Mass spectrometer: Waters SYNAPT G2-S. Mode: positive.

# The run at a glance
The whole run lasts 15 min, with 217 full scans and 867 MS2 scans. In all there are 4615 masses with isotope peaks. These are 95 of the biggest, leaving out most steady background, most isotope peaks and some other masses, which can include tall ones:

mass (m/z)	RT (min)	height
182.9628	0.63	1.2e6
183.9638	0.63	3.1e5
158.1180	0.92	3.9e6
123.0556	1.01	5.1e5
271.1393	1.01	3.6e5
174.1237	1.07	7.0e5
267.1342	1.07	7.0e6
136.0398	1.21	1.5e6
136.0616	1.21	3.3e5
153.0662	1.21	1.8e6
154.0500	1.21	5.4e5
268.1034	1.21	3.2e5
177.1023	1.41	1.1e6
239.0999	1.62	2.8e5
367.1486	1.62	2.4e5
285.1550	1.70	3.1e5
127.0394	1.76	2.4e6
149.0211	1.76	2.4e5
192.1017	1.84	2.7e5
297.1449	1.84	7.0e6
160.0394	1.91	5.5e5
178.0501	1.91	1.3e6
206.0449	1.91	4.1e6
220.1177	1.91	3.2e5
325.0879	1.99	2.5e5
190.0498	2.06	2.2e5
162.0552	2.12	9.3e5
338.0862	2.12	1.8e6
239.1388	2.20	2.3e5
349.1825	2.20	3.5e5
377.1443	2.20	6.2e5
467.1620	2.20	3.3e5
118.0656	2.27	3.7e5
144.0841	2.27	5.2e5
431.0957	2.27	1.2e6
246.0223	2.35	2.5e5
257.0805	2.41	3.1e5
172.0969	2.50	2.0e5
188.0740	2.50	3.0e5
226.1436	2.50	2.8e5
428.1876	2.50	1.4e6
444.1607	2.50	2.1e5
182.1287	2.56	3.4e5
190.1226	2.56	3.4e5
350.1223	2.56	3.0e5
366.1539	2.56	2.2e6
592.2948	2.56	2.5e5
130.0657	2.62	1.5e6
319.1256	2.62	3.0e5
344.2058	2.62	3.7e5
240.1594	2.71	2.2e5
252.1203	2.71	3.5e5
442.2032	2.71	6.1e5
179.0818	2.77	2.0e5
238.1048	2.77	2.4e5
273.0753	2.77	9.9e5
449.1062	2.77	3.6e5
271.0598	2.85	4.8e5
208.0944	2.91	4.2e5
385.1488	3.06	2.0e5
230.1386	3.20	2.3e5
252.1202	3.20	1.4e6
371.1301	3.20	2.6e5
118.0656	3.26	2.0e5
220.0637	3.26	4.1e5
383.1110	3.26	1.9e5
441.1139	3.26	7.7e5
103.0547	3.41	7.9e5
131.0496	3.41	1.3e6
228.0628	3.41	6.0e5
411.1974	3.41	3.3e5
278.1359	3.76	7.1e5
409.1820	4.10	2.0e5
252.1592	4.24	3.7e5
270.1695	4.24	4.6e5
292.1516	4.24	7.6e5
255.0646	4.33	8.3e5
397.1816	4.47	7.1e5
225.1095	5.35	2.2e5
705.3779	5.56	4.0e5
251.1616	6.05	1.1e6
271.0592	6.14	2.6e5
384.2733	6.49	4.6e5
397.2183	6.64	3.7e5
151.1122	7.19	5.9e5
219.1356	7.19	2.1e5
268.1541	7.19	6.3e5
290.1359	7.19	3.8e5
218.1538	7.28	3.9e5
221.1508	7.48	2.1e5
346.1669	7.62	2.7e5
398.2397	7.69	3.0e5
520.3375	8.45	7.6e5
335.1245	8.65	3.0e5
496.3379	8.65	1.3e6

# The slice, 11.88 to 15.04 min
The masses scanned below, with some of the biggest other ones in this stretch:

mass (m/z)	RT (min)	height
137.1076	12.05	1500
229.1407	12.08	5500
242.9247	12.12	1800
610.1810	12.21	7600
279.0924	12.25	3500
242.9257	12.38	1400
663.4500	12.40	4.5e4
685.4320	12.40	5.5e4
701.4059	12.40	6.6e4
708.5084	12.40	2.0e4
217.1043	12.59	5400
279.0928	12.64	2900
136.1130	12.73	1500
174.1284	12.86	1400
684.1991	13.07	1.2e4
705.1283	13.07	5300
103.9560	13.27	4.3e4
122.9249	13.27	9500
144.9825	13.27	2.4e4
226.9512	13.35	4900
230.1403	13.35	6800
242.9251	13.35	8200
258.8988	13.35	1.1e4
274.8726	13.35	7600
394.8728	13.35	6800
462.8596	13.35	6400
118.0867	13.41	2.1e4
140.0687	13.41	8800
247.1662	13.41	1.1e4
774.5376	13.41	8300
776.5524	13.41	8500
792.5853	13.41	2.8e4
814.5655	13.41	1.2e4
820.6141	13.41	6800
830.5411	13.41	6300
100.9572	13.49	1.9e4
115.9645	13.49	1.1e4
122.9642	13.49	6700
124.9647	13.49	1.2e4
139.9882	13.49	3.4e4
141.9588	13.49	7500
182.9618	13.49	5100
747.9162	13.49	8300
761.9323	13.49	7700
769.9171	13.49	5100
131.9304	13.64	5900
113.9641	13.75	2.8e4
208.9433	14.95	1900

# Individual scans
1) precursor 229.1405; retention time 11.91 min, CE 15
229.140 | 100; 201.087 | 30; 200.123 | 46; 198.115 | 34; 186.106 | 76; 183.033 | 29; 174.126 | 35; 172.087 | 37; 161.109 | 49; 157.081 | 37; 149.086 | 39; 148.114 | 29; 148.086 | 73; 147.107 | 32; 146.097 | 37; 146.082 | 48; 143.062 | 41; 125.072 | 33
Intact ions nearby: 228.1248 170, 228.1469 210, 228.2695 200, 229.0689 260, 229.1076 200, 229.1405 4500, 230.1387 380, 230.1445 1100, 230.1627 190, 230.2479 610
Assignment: By mass alone: 146.097 C10H12N+.

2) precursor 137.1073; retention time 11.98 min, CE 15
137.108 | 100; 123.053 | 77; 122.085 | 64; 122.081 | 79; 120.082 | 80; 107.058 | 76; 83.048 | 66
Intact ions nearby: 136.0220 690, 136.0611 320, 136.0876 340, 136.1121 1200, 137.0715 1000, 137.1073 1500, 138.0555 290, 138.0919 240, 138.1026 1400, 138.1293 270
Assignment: Ion C8H13N2+, likely [M+H]+ of C8H12N2; structure open. The spectrum may be mixed.

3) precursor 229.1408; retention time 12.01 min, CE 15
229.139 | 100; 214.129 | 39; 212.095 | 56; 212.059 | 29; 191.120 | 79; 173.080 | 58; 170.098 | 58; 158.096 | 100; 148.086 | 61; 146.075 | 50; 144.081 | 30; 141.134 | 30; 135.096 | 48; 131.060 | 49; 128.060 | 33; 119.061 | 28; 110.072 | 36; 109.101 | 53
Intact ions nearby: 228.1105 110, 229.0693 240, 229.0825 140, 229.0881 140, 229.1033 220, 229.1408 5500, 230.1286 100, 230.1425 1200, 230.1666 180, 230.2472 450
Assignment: Not annotated.

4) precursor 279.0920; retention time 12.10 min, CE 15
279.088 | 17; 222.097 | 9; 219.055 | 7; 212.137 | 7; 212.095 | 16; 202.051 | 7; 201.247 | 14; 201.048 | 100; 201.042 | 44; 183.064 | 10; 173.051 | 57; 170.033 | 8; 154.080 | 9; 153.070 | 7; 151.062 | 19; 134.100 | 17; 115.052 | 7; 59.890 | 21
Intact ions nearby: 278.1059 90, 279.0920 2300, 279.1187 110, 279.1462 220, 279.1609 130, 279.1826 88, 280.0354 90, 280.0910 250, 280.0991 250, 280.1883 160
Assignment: [M+H]+ of C18H15OP, probably Triphenylphosphine oxide, O=P(c1ccccc1)(c1ccccc1)c1ccccc1. Class: Benzene and substituted derivatives. A better scan would help confirm this.
Structure candidates for C18H15OP [M+H]+, most likely first:
  Triphenylphosphine oxide, O=P(c1ccccc1)(c1ccccc1)c1ccccc1 (75%)
  other (25%)

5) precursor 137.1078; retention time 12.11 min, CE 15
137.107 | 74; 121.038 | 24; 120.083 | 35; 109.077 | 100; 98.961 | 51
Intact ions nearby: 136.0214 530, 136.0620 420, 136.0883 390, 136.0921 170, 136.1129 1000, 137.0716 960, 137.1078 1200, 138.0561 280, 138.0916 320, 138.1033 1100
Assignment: Mass differences fit C2H4 to 109.077. Best ion formula, uncertain: C8H13N2+. The spectrum may be mixed.

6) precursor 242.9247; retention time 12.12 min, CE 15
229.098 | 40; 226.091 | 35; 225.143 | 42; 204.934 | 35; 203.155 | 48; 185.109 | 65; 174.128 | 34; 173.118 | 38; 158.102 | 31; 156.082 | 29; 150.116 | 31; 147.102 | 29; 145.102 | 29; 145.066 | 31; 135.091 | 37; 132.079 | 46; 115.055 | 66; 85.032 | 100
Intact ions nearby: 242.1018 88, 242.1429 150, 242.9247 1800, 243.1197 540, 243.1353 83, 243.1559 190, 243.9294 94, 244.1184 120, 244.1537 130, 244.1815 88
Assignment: Unknown. The spectrum may be mixed.

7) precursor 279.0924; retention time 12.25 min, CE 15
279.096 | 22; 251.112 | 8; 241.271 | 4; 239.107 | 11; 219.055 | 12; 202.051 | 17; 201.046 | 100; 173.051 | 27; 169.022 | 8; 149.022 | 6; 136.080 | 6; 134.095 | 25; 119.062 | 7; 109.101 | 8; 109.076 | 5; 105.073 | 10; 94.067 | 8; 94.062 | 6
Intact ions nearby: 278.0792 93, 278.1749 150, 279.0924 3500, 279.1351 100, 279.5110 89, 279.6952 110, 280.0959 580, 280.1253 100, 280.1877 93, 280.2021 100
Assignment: Mass differences fit C6H6 to 201.046. [M+H]+ of C18H15OP; best candidate, uncertain: Triphenylphosphine oxide, O=P(c1ccccc1)(c1ccccc1)c1ccccc1. Class: Benzene and substituted derivatives.
Structure candidates for C18H15OP [M+H]+, most likely first:
  Triphenylphosphine oxide, O=P(c1ccccc1)(c1ccccc1)c1ccccc1 (61%)
  other (39%)

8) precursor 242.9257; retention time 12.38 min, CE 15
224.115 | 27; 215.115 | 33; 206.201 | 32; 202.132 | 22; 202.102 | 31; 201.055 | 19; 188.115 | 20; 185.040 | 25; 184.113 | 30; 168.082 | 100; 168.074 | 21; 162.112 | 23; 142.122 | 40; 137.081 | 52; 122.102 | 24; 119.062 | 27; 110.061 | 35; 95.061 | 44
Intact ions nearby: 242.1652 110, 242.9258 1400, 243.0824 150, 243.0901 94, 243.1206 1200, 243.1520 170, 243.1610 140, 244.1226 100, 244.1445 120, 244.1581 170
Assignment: No annotation. The spectrum may be mixed.

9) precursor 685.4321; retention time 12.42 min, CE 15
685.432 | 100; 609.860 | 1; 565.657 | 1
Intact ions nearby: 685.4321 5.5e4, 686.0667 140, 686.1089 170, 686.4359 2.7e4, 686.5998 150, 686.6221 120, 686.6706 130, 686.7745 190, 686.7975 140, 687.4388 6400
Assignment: Composition C42H63NaO4P+; not identified further. This ion alone may not settle the call.

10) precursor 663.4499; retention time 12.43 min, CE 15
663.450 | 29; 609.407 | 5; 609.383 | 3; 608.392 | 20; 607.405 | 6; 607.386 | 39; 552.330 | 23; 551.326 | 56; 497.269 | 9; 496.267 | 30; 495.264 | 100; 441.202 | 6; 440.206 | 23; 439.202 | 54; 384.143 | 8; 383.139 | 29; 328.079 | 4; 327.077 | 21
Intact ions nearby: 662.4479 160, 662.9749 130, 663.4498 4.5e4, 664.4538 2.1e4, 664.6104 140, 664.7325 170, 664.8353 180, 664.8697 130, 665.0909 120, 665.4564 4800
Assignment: Elutes with scan 9, and together they fit one molecule, C42H63O4P, as [M+Na]+ there and [M+H]+ here. Peaks explained: 551.326 C34H48O4P+, 495.264 C30H40O4P+, 439.202 C26H32O4P+, 383.139 C22H24O4P+, 327.077 C18H16O4P+. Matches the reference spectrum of Tris(2,4-di-tert-butylphenyl)phosphate. Formula C42H63O4P, ion [M+H]+, structure c1cc(C(C)(C)C)cc(C(C)(C)C)c1OP(=O)(Oc1ccc(C(C)(C)C)cc1C(C)(C)C)Oc1ccc(C(C)(C)C)cc1C(C)(C)C. Belongs to Organic acids and derivatives / Organic phosphoric acids and derivatives.

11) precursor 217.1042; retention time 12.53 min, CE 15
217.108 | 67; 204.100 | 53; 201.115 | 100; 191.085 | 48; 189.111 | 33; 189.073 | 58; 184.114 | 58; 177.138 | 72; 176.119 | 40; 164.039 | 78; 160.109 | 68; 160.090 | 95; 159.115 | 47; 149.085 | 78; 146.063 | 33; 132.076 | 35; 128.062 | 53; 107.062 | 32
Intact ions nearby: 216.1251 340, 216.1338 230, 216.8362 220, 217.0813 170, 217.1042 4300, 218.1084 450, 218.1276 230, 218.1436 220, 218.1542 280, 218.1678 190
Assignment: Mass differences fit CO to 189.111, C2H4 to 189.073.

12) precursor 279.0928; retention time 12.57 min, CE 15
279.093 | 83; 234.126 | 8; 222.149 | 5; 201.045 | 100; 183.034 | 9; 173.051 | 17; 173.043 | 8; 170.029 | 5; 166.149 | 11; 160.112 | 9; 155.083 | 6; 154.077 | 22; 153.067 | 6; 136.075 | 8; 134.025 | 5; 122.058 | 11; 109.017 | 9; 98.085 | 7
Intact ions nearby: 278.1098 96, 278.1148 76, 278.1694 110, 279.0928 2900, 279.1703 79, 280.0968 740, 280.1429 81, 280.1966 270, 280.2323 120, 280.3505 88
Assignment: Mass differences fit C6H6 to 201.045. [M+H]+ of C18H15OP; best candidate, uncertain: Triphenylphosphine oxide, O=P(c1ccccc1)(c1ccccc1)c1ccccc1. Class: Benzene and substituted derivatives.
Structure candidates for C18H15OP [M+H]+, most likely first:
  Triphenylphosphine oxide, O=P(c1ccccc1)(c1ccccc1)c1ccccc1 (61%)
  other (39%)

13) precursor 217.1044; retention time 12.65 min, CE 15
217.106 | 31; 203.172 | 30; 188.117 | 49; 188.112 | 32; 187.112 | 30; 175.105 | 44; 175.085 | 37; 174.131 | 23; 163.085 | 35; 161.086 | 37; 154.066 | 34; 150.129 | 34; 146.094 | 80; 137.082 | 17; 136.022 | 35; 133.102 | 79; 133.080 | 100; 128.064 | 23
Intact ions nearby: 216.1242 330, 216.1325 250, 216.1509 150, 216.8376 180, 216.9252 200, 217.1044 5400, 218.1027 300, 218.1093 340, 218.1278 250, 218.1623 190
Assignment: By mass alone: 133.102 C10H13+.

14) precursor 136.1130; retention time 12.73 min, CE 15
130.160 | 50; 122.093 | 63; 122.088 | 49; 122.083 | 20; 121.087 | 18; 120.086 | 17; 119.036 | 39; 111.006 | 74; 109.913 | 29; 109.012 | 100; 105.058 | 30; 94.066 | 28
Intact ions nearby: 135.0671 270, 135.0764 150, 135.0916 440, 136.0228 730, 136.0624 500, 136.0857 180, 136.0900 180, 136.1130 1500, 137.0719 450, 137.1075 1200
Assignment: By mass alone: 94.066 C6H8N+. The spectrum may be mixed.

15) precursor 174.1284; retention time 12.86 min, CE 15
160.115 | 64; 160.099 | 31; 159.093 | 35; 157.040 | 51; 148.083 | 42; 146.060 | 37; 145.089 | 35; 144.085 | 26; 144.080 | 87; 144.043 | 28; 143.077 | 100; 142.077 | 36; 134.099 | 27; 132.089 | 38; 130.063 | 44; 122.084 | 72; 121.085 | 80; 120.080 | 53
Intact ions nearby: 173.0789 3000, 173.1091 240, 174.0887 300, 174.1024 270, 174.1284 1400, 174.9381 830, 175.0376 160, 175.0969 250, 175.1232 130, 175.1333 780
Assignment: No annotation. The spectrum may be mixed.

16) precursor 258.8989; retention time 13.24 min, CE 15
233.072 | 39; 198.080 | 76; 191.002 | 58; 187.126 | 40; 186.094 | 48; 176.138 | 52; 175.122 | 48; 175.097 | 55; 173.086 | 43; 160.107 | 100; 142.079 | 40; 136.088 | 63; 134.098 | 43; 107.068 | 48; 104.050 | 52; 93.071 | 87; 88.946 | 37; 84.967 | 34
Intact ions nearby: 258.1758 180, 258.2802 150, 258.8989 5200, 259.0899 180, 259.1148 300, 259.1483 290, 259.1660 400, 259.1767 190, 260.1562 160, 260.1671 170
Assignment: No confident match or formula.

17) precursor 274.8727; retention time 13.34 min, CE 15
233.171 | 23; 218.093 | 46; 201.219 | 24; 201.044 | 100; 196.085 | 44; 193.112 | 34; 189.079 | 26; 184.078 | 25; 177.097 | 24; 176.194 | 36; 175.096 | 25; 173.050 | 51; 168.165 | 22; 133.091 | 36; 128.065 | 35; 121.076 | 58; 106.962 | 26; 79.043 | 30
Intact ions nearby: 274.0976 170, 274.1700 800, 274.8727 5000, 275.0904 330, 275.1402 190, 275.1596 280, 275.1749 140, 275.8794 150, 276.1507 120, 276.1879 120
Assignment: Not annotated.

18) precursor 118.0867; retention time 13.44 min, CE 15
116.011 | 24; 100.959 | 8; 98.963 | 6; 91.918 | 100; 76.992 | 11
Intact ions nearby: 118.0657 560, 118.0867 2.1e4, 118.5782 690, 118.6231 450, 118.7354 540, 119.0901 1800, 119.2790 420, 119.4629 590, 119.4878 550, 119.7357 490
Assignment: Best ion formula, uncertain: C5H12NO2+. Some main peaks are unassigned, so the spectrum may be mixed. The spectrum may be mixed.

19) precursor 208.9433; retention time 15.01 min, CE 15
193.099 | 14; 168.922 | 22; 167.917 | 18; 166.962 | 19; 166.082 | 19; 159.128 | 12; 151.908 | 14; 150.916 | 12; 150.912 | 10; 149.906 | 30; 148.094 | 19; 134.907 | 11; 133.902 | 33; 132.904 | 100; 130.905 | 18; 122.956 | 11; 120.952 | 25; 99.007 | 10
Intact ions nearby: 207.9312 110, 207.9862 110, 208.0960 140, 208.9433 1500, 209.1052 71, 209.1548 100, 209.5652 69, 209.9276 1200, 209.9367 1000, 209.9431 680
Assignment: Likely inorganic or metal-containing ion. A better scan would help confirm this.

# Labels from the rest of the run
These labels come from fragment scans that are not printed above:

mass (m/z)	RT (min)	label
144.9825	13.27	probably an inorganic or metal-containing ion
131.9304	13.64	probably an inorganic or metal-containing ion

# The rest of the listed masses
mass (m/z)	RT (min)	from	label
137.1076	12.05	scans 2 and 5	probably C8H12N2 [M+H]+ (the spectrum may be mixed)
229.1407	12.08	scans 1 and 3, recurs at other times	no label (perhaps background, or a peak's tail)
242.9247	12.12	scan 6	no label
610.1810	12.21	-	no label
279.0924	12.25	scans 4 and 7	likely Triphenylphosphine oxide, C18H15OP [M+H]+, usually a lab contaminant
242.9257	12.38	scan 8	no label
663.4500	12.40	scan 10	putatively Tris(2,4-di-tert-butylphenyl)phosphate, C42H63O4P [M+H]+, usually a lab contaminant
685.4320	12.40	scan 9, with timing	probably [M+Na]+ of the molecule that gives 663.4500 (putatively Tris(2,4-di-tert-butylphenyl)phosphate), usually a lab contaminant
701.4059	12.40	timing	probably [M+K]+ of the molecule that gives 663.4500 (putatively Tris(2,4-di-tert-butylphenyl)phosphate), usually a lab contaminant
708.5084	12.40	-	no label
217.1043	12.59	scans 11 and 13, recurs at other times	no label (perhaps background, or a peak's tail)
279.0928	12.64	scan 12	tentatively Triphenylphosphine oxide, C18H15OP [M+H]+, usually a lab contaminant
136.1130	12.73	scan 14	no label
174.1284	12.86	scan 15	no label
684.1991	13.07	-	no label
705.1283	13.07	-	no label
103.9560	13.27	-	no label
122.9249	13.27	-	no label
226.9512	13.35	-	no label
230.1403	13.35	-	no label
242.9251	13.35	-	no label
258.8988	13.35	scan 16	no label
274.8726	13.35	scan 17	no label
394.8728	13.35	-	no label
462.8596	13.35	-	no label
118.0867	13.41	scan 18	tentatively C5H12NO2+ (the spectrum may be mixed)
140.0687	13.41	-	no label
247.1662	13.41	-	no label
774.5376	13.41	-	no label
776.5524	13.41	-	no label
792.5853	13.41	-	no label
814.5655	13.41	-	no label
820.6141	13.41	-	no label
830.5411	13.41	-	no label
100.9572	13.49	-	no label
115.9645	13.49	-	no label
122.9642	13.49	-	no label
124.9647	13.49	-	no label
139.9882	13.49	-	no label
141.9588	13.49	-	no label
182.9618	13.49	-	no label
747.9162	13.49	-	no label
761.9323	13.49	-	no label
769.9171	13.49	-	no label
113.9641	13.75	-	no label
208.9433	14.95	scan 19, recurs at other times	probably an inorganic or metal-containing ion (perhaps background, or a peak's tail)

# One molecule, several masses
- At 12.40 min, 3 masses probably come from one molecule, putatively Tris(2,4-di-tert-butylphenyl)phosphate (C42H63O4P), usually a lab contaminant: 663.4500 [M+H]+, 685.4320 [M+Na]+ and 701.4059 [M+K]+.